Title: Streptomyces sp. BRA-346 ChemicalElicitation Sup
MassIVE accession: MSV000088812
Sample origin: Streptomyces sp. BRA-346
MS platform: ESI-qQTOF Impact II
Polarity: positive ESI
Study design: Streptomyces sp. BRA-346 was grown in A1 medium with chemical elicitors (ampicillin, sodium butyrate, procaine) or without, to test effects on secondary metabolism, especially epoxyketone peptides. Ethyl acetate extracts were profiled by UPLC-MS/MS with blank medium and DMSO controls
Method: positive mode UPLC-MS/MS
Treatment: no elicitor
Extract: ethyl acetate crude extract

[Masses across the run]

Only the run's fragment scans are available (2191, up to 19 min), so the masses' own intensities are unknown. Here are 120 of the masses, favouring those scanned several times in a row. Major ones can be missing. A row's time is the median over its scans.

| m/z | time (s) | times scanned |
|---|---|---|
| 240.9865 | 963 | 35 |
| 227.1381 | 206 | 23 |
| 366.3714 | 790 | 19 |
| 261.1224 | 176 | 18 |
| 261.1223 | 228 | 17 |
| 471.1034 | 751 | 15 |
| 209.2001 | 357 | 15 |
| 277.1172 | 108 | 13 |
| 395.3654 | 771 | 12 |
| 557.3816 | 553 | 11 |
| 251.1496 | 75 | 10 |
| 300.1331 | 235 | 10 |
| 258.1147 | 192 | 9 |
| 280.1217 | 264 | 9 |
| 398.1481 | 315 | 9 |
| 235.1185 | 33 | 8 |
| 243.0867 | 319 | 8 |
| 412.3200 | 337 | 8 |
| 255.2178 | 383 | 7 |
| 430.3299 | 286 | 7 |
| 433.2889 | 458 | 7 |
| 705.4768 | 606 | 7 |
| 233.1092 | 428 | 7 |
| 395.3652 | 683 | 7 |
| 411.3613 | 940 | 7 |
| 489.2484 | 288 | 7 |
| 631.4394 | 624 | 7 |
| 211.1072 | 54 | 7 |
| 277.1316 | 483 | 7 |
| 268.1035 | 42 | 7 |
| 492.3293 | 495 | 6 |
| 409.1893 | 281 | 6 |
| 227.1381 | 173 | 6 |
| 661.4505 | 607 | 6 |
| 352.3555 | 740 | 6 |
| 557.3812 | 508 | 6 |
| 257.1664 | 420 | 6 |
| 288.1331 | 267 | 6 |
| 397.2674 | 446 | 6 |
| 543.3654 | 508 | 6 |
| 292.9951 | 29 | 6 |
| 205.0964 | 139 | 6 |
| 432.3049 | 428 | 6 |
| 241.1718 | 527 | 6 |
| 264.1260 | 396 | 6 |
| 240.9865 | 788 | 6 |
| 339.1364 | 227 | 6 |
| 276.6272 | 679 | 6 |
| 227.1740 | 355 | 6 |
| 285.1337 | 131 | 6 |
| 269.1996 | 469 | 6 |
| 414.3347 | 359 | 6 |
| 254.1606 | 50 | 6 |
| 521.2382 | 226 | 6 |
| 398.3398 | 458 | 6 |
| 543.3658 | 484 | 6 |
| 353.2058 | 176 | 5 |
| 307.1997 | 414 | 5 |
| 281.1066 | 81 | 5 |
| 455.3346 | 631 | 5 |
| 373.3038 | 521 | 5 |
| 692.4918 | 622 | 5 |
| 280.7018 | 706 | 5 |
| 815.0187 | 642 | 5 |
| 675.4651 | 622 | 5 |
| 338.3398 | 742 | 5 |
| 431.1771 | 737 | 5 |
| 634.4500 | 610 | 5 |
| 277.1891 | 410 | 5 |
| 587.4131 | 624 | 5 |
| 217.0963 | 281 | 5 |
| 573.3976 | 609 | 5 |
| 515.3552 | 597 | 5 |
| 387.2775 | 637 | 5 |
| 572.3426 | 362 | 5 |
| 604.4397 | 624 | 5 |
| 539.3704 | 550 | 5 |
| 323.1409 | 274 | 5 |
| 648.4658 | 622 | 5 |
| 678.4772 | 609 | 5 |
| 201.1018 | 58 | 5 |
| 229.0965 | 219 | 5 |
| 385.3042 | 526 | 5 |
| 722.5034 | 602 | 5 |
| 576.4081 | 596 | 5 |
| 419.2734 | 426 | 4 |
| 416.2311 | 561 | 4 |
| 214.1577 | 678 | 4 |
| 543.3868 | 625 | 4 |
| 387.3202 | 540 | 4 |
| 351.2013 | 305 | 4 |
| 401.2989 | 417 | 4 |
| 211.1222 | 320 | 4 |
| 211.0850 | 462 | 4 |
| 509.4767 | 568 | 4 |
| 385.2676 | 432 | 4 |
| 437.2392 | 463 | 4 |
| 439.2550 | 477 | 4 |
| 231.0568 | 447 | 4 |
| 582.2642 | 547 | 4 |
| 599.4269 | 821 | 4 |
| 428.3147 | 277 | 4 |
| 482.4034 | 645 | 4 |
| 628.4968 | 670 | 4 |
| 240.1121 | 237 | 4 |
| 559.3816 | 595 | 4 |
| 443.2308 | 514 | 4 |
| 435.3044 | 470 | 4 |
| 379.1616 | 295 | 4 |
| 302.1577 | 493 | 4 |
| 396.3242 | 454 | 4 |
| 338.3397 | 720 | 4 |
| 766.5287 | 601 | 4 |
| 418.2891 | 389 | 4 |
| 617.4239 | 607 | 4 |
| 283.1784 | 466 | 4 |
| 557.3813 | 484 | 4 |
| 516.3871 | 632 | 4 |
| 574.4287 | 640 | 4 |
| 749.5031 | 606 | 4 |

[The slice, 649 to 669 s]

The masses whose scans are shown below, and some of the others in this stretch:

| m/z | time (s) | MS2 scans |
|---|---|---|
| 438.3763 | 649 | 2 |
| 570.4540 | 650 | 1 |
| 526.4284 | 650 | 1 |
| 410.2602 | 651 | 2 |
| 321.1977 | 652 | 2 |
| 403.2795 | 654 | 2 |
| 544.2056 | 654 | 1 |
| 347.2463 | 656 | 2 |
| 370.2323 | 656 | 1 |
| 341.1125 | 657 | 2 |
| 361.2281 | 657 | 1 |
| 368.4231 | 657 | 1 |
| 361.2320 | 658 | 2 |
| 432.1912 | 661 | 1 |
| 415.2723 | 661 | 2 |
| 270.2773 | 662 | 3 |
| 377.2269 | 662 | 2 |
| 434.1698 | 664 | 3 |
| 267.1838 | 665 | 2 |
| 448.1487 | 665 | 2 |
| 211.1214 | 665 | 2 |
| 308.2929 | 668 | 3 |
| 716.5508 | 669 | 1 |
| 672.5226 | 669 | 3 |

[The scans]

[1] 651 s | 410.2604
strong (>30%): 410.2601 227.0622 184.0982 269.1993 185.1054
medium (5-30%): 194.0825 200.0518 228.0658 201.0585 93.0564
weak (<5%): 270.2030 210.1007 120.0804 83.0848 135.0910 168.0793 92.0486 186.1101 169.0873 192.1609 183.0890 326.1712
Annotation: Tentative composition C25H36N3S+. Confidence 0.69.
Peak formulas, by exact mass: 83.0848 = C6H11+; 92.0486 = C6H6N+; 120.0804 = C8H10N+; 135.0910 = C8H11N2+; 168.0793 = C12H10N+; 184.0982 = C12H12N2+•; 185.1054 = C12H13N2+; 194.0825 = C13H10N2+•; 200.0518 = C12H10NS+; 210.1007 = C13H12N3+; 227.0622 = C13H11N2S+ (loss of C12H25N); 269.1993 = C18H25N2+ (loss of C7H11NS); 410.2601 = C25H36N3S+ (precursor)

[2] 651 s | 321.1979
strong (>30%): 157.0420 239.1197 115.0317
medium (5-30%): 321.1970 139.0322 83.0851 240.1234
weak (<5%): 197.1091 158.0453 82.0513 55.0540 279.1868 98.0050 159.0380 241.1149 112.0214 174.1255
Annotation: C18H29N2OS+; most likely C18H28N2OS as [M+H]+. No structure assigned. Confidence 0.81. Likely class: Organonitrogen compounds.
Peak formulas, by exact mass: 83.0851 = C6H11+; 115.0317 = C4H7N2S+; 139.0322 = C6H7N2S+ (loss of C12H22O); 157.0420 = C6H9N2OS+ (loss of C12H20); 197.1091 = C10H17N2S+ (loss of C8H12O); 239.1197 = C12H19N2OS+ (loss of C6H10); 321.1970 = C18H29N2OS+ (precursor)

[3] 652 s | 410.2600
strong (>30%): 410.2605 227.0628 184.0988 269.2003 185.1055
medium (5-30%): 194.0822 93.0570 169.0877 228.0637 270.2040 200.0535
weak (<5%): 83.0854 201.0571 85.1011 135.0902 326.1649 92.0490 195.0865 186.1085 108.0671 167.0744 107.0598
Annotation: Tentative composition C25H36N3S+. Confidence 0.69.
Peak formulas, by exact mass: 83.0854 = C6H11+; 85.1011 = C6H13+; 92.0490 = C6H6N+; 93.0570 = C6H7N+•; 135.0902 = C8H11N2+; 169.0877 = C12H11N+•; 184.0988 = C12H12N2+•; 185.1055 = C12H13N2+; 194.0822 = C13H10N2+•; 227.0628 = C13H11N2S+ (loss of C12H25N); 269.2003 = C18H25N2+ (loss of C7H11NS); 410.2605 = C25H36N3S+ (precursor)

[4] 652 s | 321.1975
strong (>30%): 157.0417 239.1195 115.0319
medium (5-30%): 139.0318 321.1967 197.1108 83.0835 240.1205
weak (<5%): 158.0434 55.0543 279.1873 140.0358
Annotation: C18H29N2OS+; most likely C18H28N2OS as [M+H]+. No structure assigned. Confidence 0.81.
Peak formulas, by exact mass: 115.0319 = C4H7N2S+; 139.0318 = C6H7N2S+ (loss of C12H22O); 157.0417 = C6H9N2OS+ (loss of C12H20); 197.1108 = C10H17N2S+ (loss of C8H12O); 239.1195 = C12H19N2OS+ (loss of C6H10); 321.1967 = C18H29N2OS+ (precursor)

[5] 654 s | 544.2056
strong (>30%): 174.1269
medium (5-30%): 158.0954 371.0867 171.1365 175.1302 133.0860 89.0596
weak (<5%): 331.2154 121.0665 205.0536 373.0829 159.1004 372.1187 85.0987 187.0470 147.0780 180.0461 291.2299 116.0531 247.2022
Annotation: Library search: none. Formula: undetermined. Fragments with one fitting formula: 174.1269 C12H16N+, 158.0954 C11H12N+, 133.0860 C6H13O3+, 89.0596 C4H9O2+.

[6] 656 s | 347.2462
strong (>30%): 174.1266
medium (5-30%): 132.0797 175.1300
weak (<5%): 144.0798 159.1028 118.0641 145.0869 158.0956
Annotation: Possibly a dimer of the ion at 174.1266. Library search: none. Candidate ion formulas, none certain: C24H31N2+ 0.89. Assuming C24H31N2+: fragment formulas: 174.1266 C12H16N+, 144.0798 C10H10N+, 132.0797 C9H10N+, 118.0641 C8H8N+.

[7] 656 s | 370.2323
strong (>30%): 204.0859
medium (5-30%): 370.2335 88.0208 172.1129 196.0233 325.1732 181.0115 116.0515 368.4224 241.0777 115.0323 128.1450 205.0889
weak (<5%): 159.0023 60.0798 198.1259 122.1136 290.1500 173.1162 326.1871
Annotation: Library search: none. Candidate ion formulas, none certain: C19H36N3S2+ 0.11.

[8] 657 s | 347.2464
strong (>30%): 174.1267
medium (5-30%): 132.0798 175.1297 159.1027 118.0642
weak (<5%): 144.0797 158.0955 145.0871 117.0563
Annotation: Ion C24H31N2+. It halves on fragmentation, so it may be [2M+H]+ of C12H15N.
Peak formulas, by exact mass: 118.0642 = C8H8N+; 132.0798 = C9H10N+; 144.0797 = C10H10N+; 174.1267 = C12H16N+ (loss of C12H15N)

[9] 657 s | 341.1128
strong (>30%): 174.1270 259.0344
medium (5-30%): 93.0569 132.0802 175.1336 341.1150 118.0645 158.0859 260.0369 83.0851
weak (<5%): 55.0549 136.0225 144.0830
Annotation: Likely N-(1,3-benzothiazol-2-ylsulfanyl)-N-cyclohexylaniline, c1ccc(N(Sc2nc3ccccc3s2)C2CCCCC2)cc1 (C19H20N2S2, [M+H]+). Confidence 0.80. Likely class: Benzothiazoles.
Possible structures for C19H20N2S2 [M+H]+ (probability): N-(1,3-benzothiazol-2-ylsulfanyl)-N-cyclohexylaniline, c1ccc(N(Sc2nc3ccccc3s2)C2CCCCC2)cc1 80%; none of these 20%
Peak formulas, by exact mass: 55.0549 = C4H7+; 83.0851 = C6H11+; 93.0569 = C6H7N+•; 118.0645 = C8H8N+; 132.0802 = C9H10N+; 174.1270 = C12H16N+ from *N(c1ccccc1)C1CCCCC1; 259.0344 = C13H11N2S2+ (loss of C6H10); 341.1150 = C19H21N2S2+ (precursor)

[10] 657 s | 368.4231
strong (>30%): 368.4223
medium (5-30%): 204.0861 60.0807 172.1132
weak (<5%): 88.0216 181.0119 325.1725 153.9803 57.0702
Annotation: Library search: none. Formula: undetermined. Fragments with one fitting formula: 60.0807 C3H10N+, 57.0702 C4H9+.

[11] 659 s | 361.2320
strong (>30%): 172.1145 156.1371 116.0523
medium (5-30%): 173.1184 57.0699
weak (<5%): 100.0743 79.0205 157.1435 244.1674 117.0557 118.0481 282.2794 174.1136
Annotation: Tentative composition C18H37N2OS2+. Confidence 0.57.
Possible structures for C18H36N2OS2 [M+H]+ (probability): CCCCN(CCCC)C(=S)OC(=S)N(CCCC)CCCC (in silico) 14%; none of these 86%
Peak formulas, by exact mass: 57.0699 = C4H9+; 100.0743 = C5H10NO+; 116.0523 = C5H10NS+; 156.1371 = C9H18NO+; 172.1145 = C9H18NS+ (loss of C9H19NOS)

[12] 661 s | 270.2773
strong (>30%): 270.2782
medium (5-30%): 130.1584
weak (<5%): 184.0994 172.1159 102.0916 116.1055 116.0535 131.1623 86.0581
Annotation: C17H36NO+; most likely C17H35NO as [M+H]+. No structure assigned. A better scan would help confirm this. Confidence 0.83.
Possible structures for C17H35NO [M+H]+ (probability): N,N-bis(2-methylpropyl)nonanamide, CCCCCCCCC(=O)N(CC(C)C)CC(C)C 6%; Capsi-amide, CC(=O)NCCCCCCCCCCCCC(C)C 4%; N,N-dibutylnonanamide, CCCCCCCCC(=O)N(CCCC)CCCC 4%; none of these 86%
Peak formulas, by exact mass: 102.0916 = C5H12NO+ (loss of C12H24); 116.1055 = C6H14NO+ (loss of C11H22); 130.1584 = C8H20N+ (loss of C9H16O); 270.2782 = C17H36NO+ (precursor)

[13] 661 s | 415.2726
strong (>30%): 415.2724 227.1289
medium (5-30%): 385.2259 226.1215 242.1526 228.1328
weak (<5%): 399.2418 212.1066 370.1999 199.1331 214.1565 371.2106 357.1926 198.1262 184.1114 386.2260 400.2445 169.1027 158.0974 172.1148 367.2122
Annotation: Tentative composition C28H35N2O+. Confidence 0.73.
Peak formulas, by exact mass: 184.1114 = C13H14N+; 198.1262 = C14H16N+; 212.1066 = C14H14NO+; 226.1215 = C15H16NO+ (loss of C13H19N); 227.1289 = C15H17NO+•; 242.1526 = C16H20NO+ (loss of C12H15N); 357.1926 = C24H25N2O+ (loss of C4H10); 371.2106 = C25H27N2O+ (loss of C3H8); 385.2259 = C26H29N2O+ (loss of C2H6); 399.2418 = C27H31N2O+ (loss of CH4); 415.2724 = C28H35N2O+ (precursor)

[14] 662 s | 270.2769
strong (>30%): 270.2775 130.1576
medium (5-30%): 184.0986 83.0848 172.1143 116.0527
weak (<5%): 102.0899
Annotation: C17H36NO+; most likely C17H35NO as [M+H]+. No structure assigned. Confidence 0.97. Likely class: Fatty Acyls.
Possible structures for C17H35NO [M+H]+ (probability): N-octylnonanamide, CCCCCCCCNC(=O)CCCCCCCC 10%; 7-methyl-N-octyloctanamide, CCCCCCCCNC(=O)CCCCCC(C)C 3%; none of these 87%
Peak formulas, by exact mass: 83.0848 = C6H11+ (loss of C11H25NO); 102.0899 = C5H12NO+ (loss of C12H24); 130.1576 = C8H20N+ (loss of C9H16O); 270.2775 = C17H36NO+ (precursor)

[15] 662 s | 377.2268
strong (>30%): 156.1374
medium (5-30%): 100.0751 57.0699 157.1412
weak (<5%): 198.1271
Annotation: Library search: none. Candidate ion formulas, none certain: C17H33N2O7+ 0.50. Fragments with one fitting formula: 57.0699 C4H9+.

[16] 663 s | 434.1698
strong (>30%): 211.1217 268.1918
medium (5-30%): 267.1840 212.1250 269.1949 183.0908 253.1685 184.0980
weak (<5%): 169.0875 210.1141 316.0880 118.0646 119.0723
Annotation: Tentative composition C25H28N3S2+. Confidence 0.57.
Peak formulas, by exact mass: 183.0908 = C12H11N2+; 211.1217 = C14H15N2+; 253.1685 = C17H21N2+ (loss of C8H7NS2); 267.1840 = C18H23N2+ (loss of C7H5NS2); 268.1918 = C18H24N2+•

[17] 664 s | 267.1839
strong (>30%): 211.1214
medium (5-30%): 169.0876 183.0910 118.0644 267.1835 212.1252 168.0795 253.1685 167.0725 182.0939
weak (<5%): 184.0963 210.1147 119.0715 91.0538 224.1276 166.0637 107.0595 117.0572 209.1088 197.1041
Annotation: Ion formula C18H23N2+; adduct and structure open. Confidence 0.99.
Peak formulas, by exact mass: 118.0644 = C8H8N+ (loss of C10H15N); 168.0795 = C12H10N+ (loss of C6H13N); 169.0876 = C12H11N+•; 183.0910 = C12H11N2+ (loss of C6H12); 211.1214 = C14H15N2+ (loss of C4H8); 253.1685 = C17H21N2+ (loss of CH2); 267.1835 = C18H23N2+ (precursor)

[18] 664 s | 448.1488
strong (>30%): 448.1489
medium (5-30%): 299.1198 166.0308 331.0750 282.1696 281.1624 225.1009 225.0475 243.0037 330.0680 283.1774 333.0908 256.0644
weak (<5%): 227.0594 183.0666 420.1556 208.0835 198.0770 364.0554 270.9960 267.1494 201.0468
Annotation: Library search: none. Formula: undetermined. Mass differences fit CO to 420.1556.

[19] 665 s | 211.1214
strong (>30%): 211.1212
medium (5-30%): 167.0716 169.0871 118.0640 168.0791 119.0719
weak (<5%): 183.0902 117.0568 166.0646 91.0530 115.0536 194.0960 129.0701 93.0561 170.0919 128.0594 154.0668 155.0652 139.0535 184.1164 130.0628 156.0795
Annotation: Ion formula C14H15N2+; adduct and structure open. Confidence 1.00.
Peak formulas, by exact mass: 91.0530 = C7H7+ (loss of C7H8N2); 115.0536 = C9H7+ (loss of C5H8N2); 117.0568 = C8H7N+•; 118.0640 = C8H8N+ (loss of C6H7N); 119.0719 = C8H9N+•; 129.0701 = C10H9+ (loss of C4H6N2); 139.0535 = C11H7+ (loss of C3H8N2); 156.0795 = C11H10N+ (loss of C3H5N); 166.0646 = C12H8N+ (loss of C2H7N); 167.0716 = C12H9N+•; 168.0791 = C12H10N+ (loss of C2H5N); 169.0871 = C12H11N+•; 183.0902 = C12H11N2+ (loss of C2H4); 194.0960 = C14H12N+ (loss of NH3); 211.1212 = C14H15N2+ (precursor)

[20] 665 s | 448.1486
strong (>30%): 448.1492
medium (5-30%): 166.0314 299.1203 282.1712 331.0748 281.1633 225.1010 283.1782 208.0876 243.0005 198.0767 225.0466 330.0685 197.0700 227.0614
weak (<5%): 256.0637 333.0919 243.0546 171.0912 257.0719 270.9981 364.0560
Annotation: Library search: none. Formula: undetermined.

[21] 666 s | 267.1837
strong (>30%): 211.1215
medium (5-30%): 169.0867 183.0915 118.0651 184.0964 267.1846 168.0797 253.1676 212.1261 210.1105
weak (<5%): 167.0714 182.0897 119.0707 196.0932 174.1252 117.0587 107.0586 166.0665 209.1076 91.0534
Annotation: C18H23N2+; most likely C18H22N2 as [M+H]+. No structure assigned. Confidence 0.85.
Possible structures for C18H22N2 [M+H]+ (probability): 2,2,4-trimethyl-N-phenyl-3,4-dihydro-1H-quinolin-6-amine, CC1CC(C)(C)Nc2ccc(Nc3ccccc3)cc21 14%; none of these 86%
Peak formulas, by exact mass: 118.0651 = C8H8N+ (loss of C10H15N); 168.0797 = C12H10N+ (loss of C6H13N); 183.0915 = C12H11N2+ (loss of C6H12); 211.1215 = C14H15N2+ (loss of C4H8); 253.1676 = C17H21N2+ (loss of CH2); 267.1846 = C18H23N2+ (precursor)

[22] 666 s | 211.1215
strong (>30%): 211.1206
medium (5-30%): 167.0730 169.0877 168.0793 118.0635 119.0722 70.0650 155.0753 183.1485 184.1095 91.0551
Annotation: Likely 4-(ethylideneamino)-N-phenylaniline, CC=Nc1ccc(Nc2ccccc2)cc1 (C14H14N2, [M+H]+). Confidence 0.71.
Possible structures for C14H14N2 [M+H]+ (probability): 4-(ethylideneamino)-N-phenylaniline, CC=Nc1ccc(Nc2ccccc2)cc1 71%; none of these 29%
Peak formulas, by exact mass: 70.0650 = C4H8N+ (loss of C10H7N); 119.0722 = C8H9N+•; 167.0730 = C12H9N+•; 168.0793 = C12H10N+ (loss of C2H5N); 169.0877 = C12H11N+•; 211.1206 = C14H15N2+ (precursor)

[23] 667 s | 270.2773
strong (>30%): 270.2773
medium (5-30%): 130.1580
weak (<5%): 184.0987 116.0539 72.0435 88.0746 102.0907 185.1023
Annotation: C17H36NO+; most likely C17H35NO as [M+H]+. No structure assigned. Confidence 0.94. Likely class: Fatty Acyls.
Possible structures for C17H35NO [M+H]+ (probability): N-octylnonanamide, CCCCCCCCNC(=O)CCCCCCCC 9%; 7-methyl-N-octyloctanamide, CCCCCCCCNC(=O)CCCCCC(C)C 3%; none of these 88%
Peak formulas, by exact mass: 72.0435 = C3H6NO+ (loss of C14H30); 88.0746 = C4H10NO+ (loss of C13H26); 102.0907 = C5H12NO+ (loss of C12H24); 130.1580 = C8H20N+ (loss of C9H16O); 270.2773 = C17H36NO+ (precursor)

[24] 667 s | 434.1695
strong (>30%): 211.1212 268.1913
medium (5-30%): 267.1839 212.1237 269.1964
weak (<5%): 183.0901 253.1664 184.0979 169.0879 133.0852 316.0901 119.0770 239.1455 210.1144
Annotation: Tentative composition C25H28N3S2+. Confidence 0.57.
Peak formulas, by exact mass: 183.0901 = C12H11N2+; 211.1212 = C14H15N2+; 267.1839 = C18H23N2+ (loss of C7H5NS2); 268.1913 = C18H24N2+•

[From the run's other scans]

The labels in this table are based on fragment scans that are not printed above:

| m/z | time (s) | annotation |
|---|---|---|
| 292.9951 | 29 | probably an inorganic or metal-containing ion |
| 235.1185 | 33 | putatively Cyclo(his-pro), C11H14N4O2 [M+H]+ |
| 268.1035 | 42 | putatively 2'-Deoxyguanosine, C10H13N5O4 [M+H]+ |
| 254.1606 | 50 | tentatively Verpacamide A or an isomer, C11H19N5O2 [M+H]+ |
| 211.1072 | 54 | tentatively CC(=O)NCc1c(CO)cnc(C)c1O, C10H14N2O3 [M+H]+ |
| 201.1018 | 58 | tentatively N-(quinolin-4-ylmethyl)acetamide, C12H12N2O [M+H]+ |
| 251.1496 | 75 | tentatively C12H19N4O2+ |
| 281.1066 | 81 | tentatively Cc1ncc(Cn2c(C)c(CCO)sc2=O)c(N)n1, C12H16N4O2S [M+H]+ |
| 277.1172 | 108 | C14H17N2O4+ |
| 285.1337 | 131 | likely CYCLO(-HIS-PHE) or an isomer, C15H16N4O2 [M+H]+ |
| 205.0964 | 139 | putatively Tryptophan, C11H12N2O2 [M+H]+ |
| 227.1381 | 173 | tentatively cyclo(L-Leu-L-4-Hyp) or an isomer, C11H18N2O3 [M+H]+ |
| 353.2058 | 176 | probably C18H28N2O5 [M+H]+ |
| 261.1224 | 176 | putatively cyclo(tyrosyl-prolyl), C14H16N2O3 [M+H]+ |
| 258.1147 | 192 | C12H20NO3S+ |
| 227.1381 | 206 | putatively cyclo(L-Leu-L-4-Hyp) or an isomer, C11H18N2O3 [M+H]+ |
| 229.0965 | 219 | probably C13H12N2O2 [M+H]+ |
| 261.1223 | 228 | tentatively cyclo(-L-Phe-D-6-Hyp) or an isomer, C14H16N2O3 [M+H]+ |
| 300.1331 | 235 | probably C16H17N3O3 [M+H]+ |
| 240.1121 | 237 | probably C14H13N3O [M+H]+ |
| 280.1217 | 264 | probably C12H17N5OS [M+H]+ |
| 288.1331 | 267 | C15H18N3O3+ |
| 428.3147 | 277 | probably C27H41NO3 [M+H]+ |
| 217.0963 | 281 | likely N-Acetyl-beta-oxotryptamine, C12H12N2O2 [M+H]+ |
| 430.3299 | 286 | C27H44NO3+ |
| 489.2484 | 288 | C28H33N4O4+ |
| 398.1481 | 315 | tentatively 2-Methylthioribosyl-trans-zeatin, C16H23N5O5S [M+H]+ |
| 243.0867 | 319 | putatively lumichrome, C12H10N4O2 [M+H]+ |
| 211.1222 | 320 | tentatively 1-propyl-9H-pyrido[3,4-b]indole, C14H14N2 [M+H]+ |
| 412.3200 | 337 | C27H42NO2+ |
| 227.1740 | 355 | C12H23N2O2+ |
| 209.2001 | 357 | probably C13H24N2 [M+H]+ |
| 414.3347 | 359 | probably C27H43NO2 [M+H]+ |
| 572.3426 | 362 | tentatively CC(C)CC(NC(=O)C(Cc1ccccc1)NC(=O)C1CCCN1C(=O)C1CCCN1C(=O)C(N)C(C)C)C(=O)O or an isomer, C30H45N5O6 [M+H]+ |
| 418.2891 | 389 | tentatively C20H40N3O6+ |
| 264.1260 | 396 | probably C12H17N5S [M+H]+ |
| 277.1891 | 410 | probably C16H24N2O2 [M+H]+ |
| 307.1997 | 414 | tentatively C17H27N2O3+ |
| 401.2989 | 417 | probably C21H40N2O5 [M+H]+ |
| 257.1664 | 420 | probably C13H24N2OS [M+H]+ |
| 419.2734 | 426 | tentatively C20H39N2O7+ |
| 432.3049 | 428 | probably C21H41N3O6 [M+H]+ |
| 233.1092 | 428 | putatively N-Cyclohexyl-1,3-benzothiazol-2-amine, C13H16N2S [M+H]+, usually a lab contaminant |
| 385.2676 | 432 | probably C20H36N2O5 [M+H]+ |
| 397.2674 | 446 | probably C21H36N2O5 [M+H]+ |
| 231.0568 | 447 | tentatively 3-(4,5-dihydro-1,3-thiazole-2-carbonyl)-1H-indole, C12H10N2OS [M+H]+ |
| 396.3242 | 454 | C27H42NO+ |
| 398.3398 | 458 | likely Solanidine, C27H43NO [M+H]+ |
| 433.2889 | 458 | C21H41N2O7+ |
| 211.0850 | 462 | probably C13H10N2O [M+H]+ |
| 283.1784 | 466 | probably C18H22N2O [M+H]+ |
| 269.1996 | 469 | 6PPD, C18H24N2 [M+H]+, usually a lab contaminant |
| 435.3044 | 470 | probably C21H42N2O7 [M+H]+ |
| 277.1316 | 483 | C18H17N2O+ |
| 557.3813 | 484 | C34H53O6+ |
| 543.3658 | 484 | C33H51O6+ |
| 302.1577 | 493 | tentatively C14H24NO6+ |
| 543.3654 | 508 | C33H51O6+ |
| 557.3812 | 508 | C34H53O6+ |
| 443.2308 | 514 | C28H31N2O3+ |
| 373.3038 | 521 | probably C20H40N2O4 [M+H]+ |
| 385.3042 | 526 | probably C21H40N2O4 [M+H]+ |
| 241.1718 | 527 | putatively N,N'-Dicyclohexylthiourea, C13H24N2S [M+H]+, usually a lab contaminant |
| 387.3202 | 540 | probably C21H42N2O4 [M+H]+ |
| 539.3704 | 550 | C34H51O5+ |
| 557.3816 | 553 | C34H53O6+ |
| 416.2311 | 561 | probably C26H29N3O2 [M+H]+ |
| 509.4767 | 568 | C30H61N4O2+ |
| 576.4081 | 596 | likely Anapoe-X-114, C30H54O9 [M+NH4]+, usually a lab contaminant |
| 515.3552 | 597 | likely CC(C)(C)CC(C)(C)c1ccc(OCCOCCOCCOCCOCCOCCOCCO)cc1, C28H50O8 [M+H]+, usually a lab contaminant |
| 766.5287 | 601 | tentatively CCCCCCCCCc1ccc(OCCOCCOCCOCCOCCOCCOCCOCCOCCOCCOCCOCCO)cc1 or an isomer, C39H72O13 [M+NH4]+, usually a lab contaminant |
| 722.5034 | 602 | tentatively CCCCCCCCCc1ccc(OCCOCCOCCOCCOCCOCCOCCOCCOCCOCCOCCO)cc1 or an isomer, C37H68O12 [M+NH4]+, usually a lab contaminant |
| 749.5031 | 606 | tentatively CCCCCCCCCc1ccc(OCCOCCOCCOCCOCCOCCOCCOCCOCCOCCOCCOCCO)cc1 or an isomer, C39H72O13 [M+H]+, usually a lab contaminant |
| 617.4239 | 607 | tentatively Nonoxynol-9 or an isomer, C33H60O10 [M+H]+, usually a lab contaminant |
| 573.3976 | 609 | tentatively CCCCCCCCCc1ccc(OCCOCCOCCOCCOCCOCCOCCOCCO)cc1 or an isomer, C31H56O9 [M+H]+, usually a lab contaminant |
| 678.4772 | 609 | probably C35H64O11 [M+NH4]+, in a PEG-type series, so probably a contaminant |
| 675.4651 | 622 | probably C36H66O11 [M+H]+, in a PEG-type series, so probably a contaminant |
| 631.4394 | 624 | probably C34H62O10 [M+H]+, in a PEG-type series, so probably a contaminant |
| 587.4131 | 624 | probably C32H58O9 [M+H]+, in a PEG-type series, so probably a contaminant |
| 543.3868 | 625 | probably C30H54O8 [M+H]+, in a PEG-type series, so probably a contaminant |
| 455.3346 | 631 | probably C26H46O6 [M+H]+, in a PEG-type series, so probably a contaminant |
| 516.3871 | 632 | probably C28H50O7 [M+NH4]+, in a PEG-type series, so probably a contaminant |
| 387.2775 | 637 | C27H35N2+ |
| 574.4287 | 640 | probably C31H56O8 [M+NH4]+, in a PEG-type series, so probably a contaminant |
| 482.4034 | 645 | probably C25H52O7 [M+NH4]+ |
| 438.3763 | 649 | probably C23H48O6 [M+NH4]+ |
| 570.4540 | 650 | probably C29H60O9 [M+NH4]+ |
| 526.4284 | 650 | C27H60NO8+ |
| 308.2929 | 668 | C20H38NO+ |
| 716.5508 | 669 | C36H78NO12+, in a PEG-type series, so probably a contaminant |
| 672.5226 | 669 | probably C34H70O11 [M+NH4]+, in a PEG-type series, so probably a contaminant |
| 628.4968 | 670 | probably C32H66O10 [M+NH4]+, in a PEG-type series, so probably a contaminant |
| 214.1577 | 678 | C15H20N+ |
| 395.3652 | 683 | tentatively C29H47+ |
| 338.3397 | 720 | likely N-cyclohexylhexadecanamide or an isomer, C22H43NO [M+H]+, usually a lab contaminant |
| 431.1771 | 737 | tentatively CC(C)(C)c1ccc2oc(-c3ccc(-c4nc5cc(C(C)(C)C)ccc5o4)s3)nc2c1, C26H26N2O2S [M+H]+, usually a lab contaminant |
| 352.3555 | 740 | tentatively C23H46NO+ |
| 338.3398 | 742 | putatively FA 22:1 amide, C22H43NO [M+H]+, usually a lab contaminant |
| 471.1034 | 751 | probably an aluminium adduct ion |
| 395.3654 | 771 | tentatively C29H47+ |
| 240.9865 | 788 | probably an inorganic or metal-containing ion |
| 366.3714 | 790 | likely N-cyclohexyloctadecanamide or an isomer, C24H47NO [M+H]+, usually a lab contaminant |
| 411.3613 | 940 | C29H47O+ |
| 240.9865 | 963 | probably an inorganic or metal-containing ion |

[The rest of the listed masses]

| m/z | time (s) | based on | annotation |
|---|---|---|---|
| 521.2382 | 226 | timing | probably [2M+H]+ of the molecule that gives 261.1223 (tentatively cyclo(-L-Phe-D-6-Hyp) or an isomer) |
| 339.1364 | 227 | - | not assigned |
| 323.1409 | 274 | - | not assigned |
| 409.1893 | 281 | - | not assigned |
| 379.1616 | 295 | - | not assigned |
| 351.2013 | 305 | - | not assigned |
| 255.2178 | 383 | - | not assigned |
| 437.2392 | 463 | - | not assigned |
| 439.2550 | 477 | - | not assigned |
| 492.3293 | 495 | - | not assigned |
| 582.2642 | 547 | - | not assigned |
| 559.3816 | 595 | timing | probably [M+H]+ of the molecule that gives 576.4081 (likely Anapoe-X-114), usually a lab contaminant |
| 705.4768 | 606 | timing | probably [M+H]+ of the molecule that gives 722.5034 (C37H68O12), usually a lab contaminant |
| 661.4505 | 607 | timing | probably [M+H]+ of the molecule that gives 678.4772 (C35H64O11), in a PEG-type series, so probably a contaminant |
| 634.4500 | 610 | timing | probably [M+NH4]+ of the molecule that gives 617.4239 (tentatively Nonoxynol-9 or an isomer), usually a lab contaminant |
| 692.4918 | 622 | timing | probably [M+NH4]+ of the molecule that gives 675.4651 (C36H66O11), in a PEG-type series, so probably a contaminant |
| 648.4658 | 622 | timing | probably [M+NH4]+ of the molecule that gives 631.4394 (C34H62O10), in a PEG-type series, so probably a contaminant |
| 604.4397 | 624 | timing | probably [M+NH4]+ of the molecule that gives 587.4131 (C32H58O9), in a PEG-type series, so probably a contaminant |
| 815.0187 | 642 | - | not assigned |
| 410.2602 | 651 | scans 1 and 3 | tentatively C25H36N3S+ |
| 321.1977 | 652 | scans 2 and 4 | probably C18H28N2OS [M+H]+ |
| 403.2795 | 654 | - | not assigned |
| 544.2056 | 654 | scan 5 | not assigned |
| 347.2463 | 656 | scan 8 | C24H31N2+ |
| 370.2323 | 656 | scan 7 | not assigned |
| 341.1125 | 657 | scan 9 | likely N-(1,3-benzothiazol-2-ylsulfanyl)-N-cyclohexylaniline, C19H20N2S2 [M+H]+, usually a lab contaminant |
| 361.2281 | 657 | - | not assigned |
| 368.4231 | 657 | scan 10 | not assigned |
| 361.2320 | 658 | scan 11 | tentatively C18H37N2OS2+ |
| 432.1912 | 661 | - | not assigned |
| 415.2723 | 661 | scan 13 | tentatively C28H35N2O+ |
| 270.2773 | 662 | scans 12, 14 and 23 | probably C17H35NO [M+H]+ |
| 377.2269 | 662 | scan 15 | not assigned |
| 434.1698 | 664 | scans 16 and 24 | tentatively C25H28N3S2+ |
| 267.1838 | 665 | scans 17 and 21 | probably C18H22N2 [M+H]+ |
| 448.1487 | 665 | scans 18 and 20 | not assigned |
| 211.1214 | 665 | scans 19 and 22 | likely 4-(ethylideneamino)-N-phenylaniline, C14H14N2 [M+H]+ |
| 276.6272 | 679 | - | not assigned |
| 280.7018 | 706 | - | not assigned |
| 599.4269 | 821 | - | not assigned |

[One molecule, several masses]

- At 228 s, 2 masses probably come from one molecule, tentatively cyclo(-L-Phe-D-6-Hyp) or an isomer (C14H16N2O3): 261.1223 [M+H]+ and 521.2382 [2M+H]+.
- At 596 s, 2 masses probably come from one molecule, likely Anapoe-X-114 (C30H54O9), usually a lab contaminant: 576.4081 [M+NH4]+ and 559.3816 [M+H]+.
- At 602 s, 2 masses probably come from one molecule, tentatively CCCCCCCCCc1ccc(OCCOCCOCCOCCOCCOCCOCCOCCOCCOCCOCCO)cc1 or an isomer (C37H68O12), usually a lab contaminant: 722.5034 [M+NH4]+ and 705.4768 [M+H]+.
- At 607 s, 2 masses probably come from one molecule, tentatively Nonoxynol-9 or an isomer (C33H60O10), usually a lab contaminant: 617.4239 [M+H]+ and 634.4500 [M+NH4]+.
- At 609 s, 2 masses probably come from one molecule, C35H64O11, in a PEG-type series, so probably a contaminant: 678.4772 [M+NH4]+ and 661.4505 [M+H]+.
- At 622 s, 2 masses probably come from one molecule, C36H66O11, in a PEG-type series, so probably a contaminant: 675.4651 [M+H]+ and 692.4918 [M+NH4]+.
- At 624 s, 2 masses probably come from one molecule, C34H62O10, in a PEG-type series, so probably a contaminant: 631.4394 [M+H]+ and 648.4658 [M+NH4]+.
- At 624 s, 2 masses probably come from one molecule, C32H58O9, in a PEG-type series, so probably a contaminant: 587.4131 [M+H]+ and 604.4397 [M+NH4]+.